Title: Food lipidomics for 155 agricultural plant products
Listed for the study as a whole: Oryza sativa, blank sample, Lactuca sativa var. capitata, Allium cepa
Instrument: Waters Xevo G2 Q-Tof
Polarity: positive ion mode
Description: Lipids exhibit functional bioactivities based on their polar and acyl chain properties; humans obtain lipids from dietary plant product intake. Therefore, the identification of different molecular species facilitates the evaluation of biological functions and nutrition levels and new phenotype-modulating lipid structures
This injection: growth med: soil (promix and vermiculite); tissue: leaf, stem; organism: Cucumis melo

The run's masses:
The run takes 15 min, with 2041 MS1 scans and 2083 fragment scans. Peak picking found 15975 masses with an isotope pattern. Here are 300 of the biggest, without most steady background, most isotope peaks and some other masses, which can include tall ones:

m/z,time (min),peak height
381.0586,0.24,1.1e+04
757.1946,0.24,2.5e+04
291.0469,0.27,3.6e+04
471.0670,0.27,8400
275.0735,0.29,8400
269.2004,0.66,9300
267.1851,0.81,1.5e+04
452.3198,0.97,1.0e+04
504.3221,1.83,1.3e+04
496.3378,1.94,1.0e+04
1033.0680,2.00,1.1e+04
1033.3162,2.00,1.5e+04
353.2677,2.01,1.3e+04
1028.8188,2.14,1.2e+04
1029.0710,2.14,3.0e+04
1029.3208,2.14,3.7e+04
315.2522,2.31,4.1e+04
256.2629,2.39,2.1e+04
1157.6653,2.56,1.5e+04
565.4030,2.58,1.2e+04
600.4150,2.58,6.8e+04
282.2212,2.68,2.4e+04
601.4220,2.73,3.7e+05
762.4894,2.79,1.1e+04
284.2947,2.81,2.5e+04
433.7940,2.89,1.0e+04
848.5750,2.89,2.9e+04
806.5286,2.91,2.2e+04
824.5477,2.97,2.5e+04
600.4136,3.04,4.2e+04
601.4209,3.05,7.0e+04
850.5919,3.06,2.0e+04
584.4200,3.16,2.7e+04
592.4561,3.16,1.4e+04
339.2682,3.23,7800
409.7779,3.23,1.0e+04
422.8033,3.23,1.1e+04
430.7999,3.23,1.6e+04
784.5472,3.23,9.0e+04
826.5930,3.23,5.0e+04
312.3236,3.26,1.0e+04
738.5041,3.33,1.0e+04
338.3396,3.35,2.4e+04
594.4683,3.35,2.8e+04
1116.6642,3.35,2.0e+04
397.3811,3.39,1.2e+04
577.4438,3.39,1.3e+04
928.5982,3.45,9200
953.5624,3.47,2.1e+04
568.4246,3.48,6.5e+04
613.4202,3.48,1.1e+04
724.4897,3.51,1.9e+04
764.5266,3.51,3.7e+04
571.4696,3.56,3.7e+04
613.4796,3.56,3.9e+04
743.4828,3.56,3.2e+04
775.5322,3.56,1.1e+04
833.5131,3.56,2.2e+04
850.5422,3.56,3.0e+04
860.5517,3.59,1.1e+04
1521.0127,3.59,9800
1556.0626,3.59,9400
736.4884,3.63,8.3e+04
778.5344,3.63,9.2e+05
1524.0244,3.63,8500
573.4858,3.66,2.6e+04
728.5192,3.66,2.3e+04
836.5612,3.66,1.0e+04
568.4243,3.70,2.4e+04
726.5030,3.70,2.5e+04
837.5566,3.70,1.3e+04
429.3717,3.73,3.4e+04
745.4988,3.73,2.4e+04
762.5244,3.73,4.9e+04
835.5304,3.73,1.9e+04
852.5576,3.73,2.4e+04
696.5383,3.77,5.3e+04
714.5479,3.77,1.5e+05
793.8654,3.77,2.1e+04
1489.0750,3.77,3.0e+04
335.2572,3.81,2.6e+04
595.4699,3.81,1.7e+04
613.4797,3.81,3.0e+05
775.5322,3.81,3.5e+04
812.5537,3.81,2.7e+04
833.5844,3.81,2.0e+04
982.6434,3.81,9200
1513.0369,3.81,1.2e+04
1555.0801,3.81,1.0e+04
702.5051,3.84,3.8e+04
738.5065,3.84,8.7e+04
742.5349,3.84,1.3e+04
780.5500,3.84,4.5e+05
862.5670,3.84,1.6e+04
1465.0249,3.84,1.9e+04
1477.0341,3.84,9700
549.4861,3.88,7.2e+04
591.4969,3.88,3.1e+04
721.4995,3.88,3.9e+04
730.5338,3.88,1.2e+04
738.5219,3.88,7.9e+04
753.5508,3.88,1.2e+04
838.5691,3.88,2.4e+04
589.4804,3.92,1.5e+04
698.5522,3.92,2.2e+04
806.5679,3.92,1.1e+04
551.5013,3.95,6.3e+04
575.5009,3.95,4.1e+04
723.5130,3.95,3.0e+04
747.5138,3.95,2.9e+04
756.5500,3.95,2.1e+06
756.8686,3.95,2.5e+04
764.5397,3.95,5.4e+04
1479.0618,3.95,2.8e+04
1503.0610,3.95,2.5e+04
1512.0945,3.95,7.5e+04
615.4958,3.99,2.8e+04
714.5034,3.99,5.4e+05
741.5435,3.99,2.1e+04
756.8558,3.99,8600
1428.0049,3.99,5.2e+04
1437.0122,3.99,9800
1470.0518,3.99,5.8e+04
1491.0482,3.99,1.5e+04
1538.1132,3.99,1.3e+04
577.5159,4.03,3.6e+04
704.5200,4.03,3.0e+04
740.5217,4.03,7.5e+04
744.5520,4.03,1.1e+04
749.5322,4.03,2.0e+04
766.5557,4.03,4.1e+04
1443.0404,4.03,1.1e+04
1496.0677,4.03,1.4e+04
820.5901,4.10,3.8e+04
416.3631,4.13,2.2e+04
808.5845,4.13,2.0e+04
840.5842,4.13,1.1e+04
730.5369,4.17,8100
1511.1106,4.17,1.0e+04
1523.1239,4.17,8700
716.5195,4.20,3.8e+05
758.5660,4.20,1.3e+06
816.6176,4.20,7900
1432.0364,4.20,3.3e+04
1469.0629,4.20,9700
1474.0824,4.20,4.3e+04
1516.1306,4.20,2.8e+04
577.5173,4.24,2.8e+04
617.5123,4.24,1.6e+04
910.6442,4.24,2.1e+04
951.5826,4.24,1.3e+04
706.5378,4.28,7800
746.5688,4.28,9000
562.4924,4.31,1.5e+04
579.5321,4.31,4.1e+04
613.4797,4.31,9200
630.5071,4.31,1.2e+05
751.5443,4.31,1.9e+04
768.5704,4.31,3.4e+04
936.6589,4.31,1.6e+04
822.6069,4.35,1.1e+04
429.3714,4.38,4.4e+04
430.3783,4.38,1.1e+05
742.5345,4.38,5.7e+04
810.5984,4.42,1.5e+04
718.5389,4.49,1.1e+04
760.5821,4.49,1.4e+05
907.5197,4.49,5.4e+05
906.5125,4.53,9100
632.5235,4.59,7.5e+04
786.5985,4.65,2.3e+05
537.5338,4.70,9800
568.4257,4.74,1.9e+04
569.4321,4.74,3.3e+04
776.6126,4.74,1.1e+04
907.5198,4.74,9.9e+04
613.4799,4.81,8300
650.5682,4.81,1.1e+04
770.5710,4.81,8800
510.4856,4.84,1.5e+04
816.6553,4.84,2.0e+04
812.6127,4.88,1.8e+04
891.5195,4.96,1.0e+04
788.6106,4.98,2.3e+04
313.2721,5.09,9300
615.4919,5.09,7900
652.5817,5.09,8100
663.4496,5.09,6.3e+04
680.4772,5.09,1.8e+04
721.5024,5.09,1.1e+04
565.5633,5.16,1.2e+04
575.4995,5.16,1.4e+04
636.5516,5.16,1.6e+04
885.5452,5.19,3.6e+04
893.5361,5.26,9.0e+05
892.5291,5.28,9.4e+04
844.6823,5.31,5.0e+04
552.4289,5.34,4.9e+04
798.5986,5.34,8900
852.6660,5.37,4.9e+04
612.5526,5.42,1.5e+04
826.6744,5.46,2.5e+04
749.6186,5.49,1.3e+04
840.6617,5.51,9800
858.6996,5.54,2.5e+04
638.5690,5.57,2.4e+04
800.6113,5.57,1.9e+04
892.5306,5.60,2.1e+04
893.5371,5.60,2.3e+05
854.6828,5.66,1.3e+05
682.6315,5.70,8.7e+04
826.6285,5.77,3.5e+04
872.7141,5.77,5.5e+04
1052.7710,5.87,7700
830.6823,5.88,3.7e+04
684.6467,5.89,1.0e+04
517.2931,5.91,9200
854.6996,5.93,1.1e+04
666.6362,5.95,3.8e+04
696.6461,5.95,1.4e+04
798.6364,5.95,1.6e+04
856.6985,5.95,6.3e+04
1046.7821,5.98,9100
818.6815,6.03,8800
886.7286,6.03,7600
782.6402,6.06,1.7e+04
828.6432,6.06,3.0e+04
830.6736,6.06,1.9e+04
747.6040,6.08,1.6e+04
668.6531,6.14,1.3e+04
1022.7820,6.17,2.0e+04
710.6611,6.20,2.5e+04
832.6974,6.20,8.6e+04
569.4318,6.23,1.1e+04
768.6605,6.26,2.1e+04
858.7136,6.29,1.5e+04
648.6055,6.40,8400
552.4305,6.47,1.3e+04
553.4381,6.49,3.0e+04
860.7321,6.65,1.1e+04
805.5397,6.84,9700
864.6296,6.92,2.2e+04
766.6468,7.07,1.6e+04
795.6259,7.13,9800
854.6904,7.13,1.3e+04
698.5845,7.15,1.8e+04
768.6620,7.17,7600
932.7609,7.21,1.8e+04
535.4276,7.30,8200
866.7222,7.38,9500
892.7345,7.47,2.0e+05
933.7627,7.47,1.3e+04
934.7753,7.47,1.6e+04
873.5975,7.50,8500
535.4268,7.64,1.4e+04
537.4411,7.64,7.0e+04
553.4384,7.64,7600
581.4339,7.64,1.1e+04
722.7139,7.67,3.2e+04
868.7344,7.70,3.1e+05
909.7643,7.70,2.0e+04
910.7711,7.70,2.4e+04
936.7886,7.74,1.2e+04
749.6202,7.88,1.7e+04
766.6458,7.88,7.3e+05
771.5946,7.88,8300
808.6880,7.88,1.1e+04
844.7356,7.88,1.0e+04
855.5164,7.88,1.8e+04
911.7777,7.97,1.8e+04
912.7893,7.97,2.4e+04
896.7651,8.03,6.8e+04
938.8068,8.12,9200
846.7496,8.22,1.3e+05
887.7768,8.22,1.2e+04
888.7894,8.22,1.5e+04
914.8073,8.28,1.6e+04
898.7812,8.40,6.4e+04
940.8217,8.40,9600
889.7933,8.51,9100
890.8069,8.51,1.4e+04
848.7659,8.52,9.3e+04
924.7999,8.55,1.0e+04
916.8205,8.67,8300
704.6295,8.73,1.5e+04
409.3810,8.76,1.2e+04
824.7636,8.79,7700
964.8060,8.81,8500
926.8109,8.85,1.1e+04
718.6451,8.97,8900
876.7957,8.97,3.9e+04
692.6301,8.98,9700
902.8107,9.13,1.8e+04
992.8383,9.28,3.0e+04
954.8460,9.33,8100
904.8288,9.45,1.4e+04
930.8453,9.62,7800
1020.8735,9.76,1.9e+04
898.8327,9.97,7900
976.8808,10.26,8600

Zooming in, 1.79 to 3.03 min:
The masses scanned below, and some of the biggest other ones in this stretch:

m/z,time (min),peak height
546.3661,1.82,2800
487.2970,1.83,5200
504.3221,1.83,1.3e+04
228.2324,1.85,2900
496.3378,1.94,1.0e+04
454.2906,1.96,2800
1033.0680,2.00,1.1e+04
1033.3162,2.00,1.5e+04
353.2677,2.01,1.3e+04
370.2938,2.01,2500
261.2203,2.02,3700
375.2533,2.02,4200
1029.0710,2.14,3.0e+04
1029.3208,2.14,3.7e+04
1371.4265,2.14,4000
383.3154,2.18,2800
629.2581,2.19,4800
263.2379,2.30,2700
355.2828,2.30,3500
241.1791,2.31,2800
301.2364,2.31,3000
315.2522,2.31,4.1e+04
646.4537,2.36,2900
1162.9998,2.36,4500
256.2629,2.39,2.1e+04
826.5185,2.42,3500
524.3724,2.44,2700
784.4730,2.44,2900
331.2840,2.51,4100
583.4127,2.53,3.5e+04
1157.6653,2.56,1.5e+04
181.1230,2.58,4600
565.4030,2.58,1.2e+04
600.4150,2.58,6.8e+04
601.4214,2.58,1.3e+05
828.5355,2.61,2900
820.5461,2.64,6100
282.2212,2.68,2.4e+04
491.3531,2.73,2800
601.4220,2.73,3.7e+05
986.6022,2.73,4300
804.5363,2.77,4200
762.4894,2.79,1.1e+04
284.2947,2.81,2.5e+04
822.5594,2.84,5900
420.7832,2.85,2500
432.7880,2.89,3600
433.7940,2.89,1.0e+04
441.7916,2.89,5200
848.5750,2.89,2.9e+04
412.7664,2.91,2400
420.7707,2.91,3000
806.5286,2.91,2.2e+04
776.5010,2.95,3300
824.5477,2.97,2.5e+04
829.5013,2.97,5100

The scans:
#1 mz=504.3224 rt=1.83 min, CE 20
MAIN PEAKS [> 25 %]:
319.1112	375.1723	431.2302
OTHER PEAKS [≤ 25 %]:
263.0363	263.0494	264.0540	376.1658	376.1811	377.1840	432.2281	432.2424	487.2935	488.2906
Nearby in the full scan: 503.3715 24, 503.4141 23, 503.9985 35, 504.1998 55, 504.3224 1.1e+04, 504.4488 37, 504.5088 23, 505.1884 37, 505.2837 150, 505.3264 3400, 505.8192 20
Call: [M+NH4]+ of C29H43O4P; best candidate, uncertain: CC(C)(C)c1cc2c(c(C(C)(C)C)c1)OP(=O)(O)Oc1c(cc(C(C)(C)C)cc1C(C)(C)C)C2. (p = 0.60).
Possible structures for C29H43O4P [M+NH4]+ (probability):
CC(C)(C)c1cc2c(c(C(C)(C)C)c1)OP(=O)(O)Oc1c(cc(C(C)(C)C)cc1C(C)(C)C)C2 (0.60)
something else (0.40)
Annotated peaks:
375.1723: C21H28O4P+
376.1658: C20H27NO4P+
376.1811: C21H29O4P+•
488.2906: C28H43NO4P+ (loss of CH4)

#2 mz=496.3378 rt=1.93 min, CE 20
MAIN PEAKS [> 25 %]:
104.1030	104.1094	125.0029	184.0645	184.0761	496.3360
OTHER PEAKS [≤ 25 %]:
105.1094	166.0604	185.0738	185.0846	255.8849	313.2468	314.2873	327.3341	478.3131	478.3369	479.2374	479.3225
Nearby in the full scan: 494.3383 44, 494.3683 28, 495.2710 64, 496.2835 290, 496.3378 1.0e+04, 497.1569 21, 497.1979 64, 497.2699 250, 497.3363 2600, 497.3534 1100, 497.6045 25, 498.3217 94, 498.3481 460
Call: The ion is C24H51NO7P+.

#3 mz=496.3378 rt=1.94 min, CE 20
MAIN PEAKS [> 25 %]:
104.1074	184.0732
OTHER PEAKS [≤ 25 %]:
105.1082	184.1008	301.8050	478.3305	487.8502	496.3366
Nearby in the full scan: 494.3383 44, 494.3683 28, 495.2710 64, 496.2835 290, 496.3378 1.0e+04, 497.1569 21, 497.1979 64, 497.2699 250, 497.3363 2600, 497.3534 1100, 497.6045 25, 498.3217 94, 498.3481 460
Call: Lipid: LPC 16:0 (C24H50NO7P, [M+H]+). The spectrum gives chain length, not branching or attachment site.
Annotated peaks:
104.1074: C5H14NO+
184.0732: C5H15NO4P+
478.3305: C24H49NO6P+ (loss of H2O)
496.3366: precursor

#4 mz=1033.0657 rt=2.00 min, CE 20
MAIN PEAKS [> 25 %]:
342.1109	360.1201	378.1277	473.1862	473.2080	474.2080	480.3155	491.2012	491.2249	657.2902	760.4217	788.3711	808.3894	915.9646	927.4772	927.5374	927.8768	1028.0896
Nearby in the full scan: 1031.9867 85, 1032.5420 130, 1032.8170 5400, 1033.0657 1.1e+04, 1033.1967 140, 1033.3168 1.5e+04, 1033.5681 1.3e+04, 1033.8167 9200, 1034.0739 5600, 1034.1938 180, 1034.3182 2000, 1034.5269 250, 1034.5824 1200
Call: Likely multiply charged ion. Another ion of the same compound would help confirm this. (p = 0.90) The spectrum may be mixed.

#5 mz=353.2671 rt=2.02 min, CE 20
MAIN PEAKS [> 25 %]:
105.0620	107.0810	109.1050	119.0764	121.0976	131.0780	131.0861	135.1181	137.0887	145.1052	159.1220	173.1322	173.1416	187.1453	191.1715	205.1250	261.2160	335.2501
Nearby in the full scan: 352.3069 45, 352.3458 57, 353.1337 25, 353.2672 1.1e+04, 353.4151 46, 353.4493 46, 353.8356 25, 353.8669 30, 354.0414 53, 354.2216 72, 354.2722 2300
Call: Best ion formula, uncertain: C21H37O4+. Much of the strong signal is not assigned to this ion.

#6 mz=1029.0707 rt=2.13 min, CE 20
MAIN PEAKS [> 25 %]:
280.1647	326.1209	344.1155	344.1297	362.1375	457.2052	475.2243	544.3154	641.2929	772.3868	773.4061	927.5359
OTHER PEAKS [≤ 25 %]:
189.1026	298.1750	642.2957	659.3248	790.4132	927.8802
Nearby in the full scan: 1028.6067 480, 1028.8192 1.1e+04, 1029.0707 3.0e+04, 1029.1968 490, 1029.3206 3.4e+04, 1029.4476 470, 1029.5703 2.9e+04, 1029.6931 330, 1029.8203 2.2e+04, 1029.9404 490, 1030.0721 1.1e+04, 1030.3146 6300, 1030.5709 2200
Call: Likely multiply charged ion. Another ion of the same compound would help confirm this. (p = 0.90) The spectrum may be mixed.

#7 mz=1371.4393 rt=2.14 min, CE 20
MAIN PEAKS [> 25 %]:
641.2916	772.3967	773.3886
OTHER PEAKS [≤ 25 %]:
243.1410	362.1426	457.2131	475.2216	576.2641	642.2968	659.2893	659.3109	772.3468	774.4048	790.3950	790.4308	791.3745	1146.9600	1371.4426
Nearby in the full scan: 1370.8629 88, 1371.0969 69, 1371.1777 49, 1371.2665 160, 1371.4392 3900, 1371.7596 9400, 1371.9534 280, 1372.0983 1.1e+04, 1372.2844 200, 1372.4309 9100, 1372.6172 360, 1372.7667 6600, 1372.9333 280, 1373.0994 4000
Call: Likely multiply charged ion. Another ion of the same compound would help confirm this. (p = 0.90) The spectrum may be mixed.

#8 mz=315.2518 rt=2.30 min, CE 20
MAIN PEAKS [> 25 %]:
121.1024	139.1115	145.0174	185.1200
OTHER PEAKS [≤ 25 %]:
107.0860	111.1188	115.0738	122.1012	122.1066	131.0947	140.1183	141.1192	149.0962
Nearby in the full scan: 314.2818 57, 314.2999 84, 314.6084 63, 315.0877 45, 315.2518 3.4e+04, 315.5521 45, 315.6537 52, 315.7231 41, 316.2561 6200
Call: The ion is C18H35O4+. A better scan would help confirm this.

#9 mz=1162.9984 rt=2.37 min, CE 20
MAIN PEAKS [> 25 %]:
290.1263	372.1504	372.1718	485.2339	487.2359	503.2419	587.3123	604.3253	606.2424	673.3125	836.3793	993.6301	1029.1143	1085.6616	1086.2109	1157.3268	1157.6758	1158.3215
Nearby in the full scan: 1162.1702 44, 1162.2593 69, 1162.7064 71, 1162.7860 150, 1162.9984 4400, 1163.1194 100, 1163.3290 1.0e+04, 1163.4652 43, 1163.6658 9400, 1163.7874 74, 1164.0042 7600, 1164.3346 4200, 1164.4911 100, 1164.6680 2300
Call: Likely multiply charged ion. Another ion of the same compound would help confirm this. (p = 0.90) The spectrum may be mixed.

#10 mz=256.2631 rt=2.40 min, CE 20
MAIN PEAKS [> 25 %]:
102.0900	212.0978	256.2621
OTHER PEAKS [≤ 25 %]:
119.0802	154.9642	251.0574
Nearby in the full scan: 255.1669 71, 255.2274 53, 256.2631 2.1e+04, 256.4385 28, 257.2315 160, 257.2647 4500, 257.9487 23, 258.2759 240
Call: Best ion formula, uncertain: C16H34NO+. A better scan would help confirm this.

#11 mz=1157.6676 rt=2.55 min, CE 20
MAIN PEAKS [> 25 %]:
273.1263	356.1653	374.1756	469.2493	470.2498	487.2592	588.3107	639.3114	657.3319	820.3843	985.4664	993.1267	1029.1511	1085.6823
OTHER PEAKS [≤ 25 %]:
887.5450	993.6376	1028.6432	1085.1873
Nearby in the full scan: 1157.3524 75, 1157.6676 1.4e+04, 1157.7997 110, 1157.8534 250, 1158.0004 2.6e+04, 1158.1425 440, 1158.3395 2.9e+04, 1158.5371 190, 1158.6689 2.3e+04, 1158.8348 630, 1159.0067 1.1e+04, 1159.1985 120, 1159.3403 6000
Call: Likely multiply charged ion. Another ion of the same compound would help confirm this. (p = 0.90) The spectrum may be mixed.

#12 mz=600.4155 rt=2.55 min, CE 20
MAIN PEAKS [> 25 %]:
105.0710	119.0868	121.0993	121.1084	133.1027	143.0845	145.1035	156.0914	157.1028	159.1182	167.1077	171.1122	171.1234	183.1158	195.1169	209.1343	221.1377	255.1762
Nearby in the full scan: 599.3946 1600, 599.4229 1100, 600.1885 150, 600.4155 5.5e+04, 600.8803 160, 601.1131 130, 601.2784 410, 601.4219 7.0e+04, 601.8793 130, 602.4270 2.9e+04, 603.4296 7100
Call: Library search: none. No confident formula. Low-mass fragments fit 171.1234 C7H15N4O+.

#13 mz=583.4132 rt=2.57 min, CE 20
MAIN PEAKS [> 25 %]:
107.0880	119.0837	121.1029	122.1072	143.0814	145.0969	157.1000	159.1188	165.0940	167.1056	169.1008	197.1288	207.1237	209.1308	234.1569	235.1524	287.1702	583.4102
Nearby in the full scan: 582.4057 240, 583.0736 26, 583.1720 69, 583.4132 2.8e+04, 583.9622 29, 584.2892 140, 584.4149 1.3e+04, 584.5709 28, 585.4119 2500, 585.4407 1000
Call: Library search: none. No confident formula. Low-mass fragments fit 169.1008 C13H13+, 145.0969 C6H13N2O2+, 143.0814 C6H11N2O2+.

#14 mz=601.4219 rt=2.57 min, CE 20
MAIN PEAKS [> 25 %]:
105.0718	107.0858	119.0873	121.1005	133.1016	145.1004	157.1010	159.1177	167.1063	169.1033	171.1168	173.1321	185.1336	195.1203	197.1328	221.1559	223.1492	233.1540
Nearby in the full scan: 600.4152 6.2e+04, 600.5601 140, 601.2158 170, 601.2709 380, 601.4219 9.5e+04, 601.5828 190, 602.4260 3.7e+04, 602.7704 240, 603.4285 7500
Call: The ion is C40H57O4+. (p = 1.00). Class: Prenol lipids.
Annotated peaks:
107.0858: C8H11+
133.1016: C10H13+
145.1004: C11H13+
157.1010: C12H13+
159.1177: C12H15+
167.1063: C10H15O2+
171.1168: C13H15+
173.1321: C13H17+
197.1328: C15H17+
223.1492: C17H19+
233.1540: C15H21O2+

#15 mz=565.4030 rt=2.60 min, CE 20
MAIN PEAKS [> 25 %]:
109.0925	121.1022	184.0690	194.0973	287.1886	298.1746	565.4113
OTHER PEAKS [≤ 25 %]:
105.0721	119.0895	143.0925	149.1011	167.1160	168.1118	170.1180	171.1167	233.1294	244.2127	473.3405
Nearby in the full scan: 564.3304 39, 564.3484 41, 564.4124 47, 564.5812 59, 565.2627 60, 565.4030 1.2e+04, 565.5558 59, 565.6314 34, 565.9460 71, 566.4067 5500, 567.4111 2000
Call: Best ion formula, uncertain: C40H53O2+. Another ion of the same compound would help confirm this. Much of the strong signal is not assigned to this ion.

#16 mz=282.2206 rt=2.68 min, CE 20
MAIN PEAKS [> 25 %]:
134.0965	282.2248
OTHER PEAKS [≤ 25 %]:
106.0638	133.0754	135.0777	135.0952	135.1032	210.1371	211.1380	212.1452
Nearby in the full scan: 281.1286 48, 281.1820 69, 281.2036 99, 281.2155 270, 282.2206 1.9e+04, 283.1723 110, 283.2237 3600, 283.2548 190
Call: Best ion formula, uncertain: C20H28N+. A better scan would help confirm this. (p = 0.85).
Possible structures for C20H27N [M+H]+ (probability):
N-phenyl-4-(2,4,4-trimethylpentan-2-yl)aniline, CC(C)(C)CC(C)(C)c1ccc(Nc2ccccc2)cc1 (0.28)
DBDPA, CC(C)(C)c1ccc(Nc2ccc(C(C)(C)C)cc2)cc1 (0.08)
something else (0.64)
Annotated peaks:
134.0965: C9H12N+
282.2248: precursor

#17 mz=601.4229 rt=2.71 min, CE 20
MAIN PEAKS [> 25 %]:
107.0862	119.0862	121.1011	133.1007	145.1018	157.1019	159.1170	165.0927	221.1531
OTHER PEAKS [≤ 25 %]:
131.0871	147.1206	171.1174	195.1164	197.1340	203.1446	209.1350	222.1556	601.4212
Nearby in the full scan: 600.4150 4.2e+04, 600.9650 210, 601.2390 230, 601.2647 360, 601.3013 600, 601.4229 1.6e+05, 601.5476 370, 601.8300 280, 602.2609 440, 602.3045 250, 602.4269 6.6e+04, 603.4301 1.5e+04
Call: The ion is C40H57O4+. (p = 0.99). Class: Prenol lipids.
Annotated peaks:
107.0862: C8H11+
119.0862: C9H11+
133.1007: C10H13+
145.1018: C11H13+
157.1019: C12H13+
159.1170: C12H15+
171.1174: C13H15+
195.1164: C15H15+
221.1531: C14H21O2+
601.4212: precursor

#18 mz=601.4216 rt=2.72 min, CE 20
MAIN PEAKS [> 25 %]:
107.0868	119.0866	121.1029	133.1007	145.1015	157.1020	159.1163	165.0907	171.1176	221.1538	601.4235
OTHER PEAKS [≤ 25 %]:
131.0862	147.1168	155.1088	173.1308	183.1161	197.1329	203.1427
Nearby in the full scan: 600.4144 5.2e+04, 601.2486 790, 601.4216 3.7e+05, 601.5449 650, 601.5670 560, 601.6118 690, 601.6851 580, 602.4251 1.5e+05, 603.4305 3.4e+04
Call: The ion is C40H57O4+. (p = 0.98). Class: Prenol lipids.
Annotated peaks:
131.0862: C10H11+
133.1007: C10H13+
145.1015: C11H13+
147.1168: C11H15+
157.1020: C12H13+
159.1163: C12H15+
165.0907: C10H13O2+
171.1176: C13H15+
183.1161: C14H15+
197.1329: C15H17+
203.1427: C14H19O+
221.1538: C14H21O2+
601.4235: precursor

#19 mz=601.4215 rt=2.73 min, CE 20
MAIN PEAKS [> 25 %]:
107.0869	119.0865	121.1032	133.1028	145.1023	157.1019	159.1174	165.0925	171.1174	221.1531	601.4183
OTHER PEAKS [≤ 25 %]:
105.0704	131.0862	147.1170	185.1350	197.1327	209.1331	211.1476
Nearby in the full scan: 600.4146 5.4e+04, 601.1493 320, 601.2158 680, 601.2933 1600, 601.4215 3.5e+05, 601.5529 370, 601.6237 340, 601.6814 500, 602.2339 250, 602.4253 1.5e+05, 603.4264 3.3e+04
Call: The ion is C40H57O4+. (p = 0.99). Class: Prenol lipids.
Annotated peaks:
105.0704: C8H9+
119.0865: C9H11+
131.0862: C10H11+
147.1170: C11H15+
157.1019: C12H13+
159.1174: C12H15+
171.1174: C13H15+
197.1327: C15H17+
209.1331: C16H17+
211.1476: C16H19+
221.1531: C14H21O2+
601.4183: precursor

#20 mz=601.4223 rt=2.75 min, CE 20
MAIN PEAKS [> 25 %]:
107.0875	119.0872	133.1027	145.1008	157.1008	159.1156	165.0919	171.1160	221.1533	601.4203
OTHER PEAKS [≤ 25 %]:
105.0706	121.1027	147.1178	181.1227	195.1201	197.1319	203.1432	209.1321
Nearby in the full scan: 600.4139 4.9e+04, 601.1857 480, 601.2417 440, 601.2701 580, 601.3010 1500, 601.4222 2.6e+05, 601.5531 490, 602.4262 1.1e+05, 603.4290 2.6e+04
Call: The ion is C40H57O4+. (p = 0.99). Class: Prenol lipids.
Annotated peaks:
105.0706: C8H9+
145.1008: C11H13+
147.1178: C11H15+
157.1008: C12H13+
165.0919: C10H13O2+
171.1160: C13H15+
181.1227: C11H17O2+
197.1319: C15H17+
203.1432: C14H19O+
209.1321: C16H17+
221.1533: C14H21O2+
601.4203: precursor

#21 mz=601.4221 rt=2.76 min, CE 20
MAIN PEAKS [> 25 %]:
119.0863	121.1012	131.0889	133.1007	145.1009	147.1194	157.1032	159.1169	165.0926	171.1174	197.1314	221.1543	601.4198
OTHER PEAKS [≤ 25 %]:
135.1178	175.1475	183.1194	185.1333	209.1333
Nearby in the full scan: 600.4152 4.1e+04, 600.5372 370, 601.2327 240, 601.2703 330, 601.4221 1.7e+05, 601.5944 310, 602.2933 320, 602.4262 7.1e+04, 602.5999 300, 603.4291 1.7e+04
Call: The ion is C40H57O4+. (p = 0.98). Class: Prenol lipids.
Annotated peaks:
119.0863: C9H11+
133.1007: C10H13+
135.1178: C10H15+
145.1009: C11H13+
159.1169: C12H15+
171.1174: C13H15+
175.1475: C13H19+
185.1333: C14H17+
209.1333: C16H17+
221.1543: C14H21O2+
601.4198: precursor

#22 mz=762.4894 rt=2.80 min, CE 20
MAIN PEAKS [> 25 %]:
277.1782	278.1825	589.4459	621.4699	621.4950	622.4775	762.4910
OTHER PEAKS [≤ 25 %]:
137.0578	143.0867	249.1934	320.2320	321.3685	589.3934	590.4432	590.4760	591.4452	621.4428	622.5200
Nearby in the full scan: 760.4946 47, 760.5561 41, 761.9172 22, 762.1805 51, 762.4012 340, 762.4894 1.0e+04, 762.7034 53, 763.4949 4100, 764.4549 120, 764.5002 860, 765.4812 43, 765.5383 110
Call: Best ion formula, uncertain: C39H73NO11P+. (p = 0.58).
Annotated peaks:
589.4459: C36H61O6+
590.4432: C35H60NO6+
590.4760: C36H64NO5+
621.4699: C37H65O7+
622.4775: C33H69NO7P+
762.4910: precursor

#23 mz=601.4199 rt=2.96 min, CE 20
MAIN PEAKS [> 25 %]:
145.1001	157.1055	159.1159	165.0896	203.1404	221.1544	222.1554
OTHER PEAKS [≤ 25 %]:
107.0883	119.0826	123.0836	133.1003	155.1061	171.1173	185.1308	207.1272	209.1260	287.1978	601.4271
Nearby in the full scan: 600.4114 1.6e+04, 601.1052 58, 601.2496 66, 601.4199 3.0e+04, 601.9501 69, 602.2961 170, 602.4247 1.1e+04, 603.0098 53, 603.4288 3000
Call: The ion is C40H57O4+. A better scan would help confirm this. Much of the strong signal is not assigned to this ion.

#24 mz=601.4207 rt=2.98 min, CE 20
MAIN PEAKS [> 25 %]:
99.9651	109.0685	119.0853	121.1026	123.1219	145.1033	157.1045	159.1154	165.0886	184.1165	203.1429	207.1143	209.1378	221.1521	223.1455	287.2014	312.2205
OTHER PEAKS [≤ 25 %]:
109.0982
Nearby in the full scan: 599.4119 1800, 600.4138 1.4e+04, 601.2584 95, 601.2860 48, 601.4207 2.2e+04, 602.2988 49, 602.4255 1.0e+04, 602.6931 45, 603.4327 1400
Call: The ion is C40H57O4+. A better scan would help confirm this. Much of the strong signal is not assigned to this ion.

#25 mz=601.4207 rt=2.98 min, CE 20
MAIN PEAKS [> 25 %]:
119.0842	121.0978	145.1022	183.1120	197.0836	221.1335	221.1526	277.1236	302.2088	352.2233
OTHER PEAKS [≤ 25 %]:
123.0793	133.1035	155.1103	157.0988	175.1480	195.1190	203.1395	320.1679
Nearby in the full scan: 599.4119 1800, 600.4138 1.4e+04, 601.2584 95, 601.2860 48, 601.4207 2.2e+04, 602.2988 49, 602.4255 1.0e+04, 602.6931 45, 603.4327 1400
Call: The ion is C40H57O4+. A better scan would help confirm this. Much of the strong signal is not assigned to this ion.

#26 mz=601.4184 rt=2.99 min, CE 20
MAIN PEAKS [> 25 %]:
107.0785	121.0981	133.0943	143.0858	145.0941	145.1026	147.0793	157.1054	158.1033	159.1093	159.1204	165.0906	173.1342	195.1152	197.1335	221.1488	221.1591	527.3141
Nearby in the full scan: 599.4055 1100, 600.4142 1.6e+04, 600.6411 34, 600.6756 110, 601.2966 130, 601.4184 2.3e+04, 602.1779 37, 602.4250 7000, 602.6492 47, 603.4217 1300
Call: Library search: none. No confident formula. Low-mass fragments fit 143.0858 C11H11+.

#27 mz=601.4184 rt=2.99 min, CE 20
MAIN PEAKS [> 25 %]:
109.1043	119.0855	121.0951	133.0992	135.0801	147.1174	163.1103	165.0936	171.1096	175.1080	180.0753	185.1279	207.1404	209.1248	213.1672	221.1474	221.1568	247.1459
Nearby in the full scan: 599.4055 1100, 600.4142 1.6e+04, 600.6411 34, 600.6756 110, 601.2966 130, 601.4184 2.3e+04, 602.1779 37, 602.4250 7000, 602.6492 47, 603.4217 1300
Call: Best ion formula, uncertain: C35H57N2O6+.

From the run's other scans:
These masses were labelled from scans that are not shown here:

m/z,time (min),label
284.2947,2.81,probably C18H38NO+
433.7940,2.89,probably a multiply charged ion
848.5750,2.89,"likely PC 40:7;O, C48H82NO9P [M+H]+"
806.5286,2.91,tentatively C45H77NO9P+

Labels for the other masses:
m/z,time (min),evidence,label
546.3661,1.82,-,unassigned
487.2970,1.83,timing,"probably [M+H]+ of the molecule that gives 504.3221 (C29H43O4P), usually a lab contaminant"
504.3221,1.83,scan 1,"tentatively CC(C)(C)c1cc2c(c(C(C)(C)C)c1)OP(=O)(O)Oc1c(cc(C(C)(C)C)cc1C(C)(C)C)C2, C29H43O4P [M+NH4]+, usually a lab contaminant"
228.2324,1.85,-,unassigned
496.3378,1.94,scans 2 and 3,"LPC 16:0, C24H50NO7P [M+H]+"
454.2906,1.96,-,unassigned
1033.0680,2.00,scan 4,probably a multiply charged ion
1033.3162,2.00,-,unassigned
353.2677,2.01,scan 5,tentatively C21H37O4+ (the spectrum may be mixed)
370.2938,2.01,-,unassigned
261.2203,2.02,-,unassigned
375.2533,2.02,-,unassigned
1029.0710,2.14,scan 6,probably a multiply charged ion
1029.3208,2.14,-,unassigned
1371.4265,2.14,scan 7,probably a multiply charged ion
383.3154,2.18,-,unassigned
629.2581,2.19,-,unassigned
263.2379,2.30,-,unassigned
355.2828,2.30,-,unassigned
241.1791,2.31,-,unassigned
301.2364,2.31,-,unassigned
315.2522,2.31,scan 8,probably C18H35O4+
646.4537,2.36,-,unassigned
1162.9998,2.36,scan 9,probably a multiply charged ion
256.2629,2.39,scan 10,tentatively C16H34NO+
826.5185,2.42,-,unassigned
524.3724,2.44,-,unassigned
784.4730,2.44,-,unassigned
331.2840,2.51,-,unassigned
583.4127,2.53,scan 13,unassigned
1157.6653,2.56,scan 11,probably a multiply charged ion
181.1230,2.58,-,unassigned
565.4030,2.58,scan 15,tentatively C40H53O2+ (the spectrum may be mixed)
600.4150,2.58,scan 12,unassigned
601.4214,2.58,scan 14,C40H57O4+
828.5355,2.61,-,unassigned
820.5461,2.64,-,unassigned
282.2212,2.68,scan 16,tentatively C20H28N+
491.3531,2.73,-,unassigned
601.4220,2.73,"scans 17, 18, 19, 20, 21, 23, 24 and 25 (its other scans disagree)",C40H57O4+
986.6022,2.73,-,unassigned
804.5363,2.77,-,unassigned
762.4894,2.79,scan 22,tentatively C39H73NO11P+
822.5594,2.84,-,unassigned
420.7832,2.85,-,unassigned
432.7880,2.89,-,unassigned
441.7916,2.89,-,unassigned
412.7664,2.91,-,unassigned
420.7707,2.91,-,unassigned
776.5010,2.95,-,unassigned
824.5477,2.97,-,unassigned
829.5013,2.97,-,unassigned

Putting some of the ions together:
- At 1.83 min, 2 masses probably come from one molecule, tentatively CC(C)(C)c1cc2c(c(C(C)(C)C)c1)OP(=O)(O)Oc1c(cc(C(C)(C)C)cc1C(C)(C)C)C2 (C29H43O4P), usually a lab contaminant: 504.3221 [M+NH4]+ and 487.2970 [M+H]+.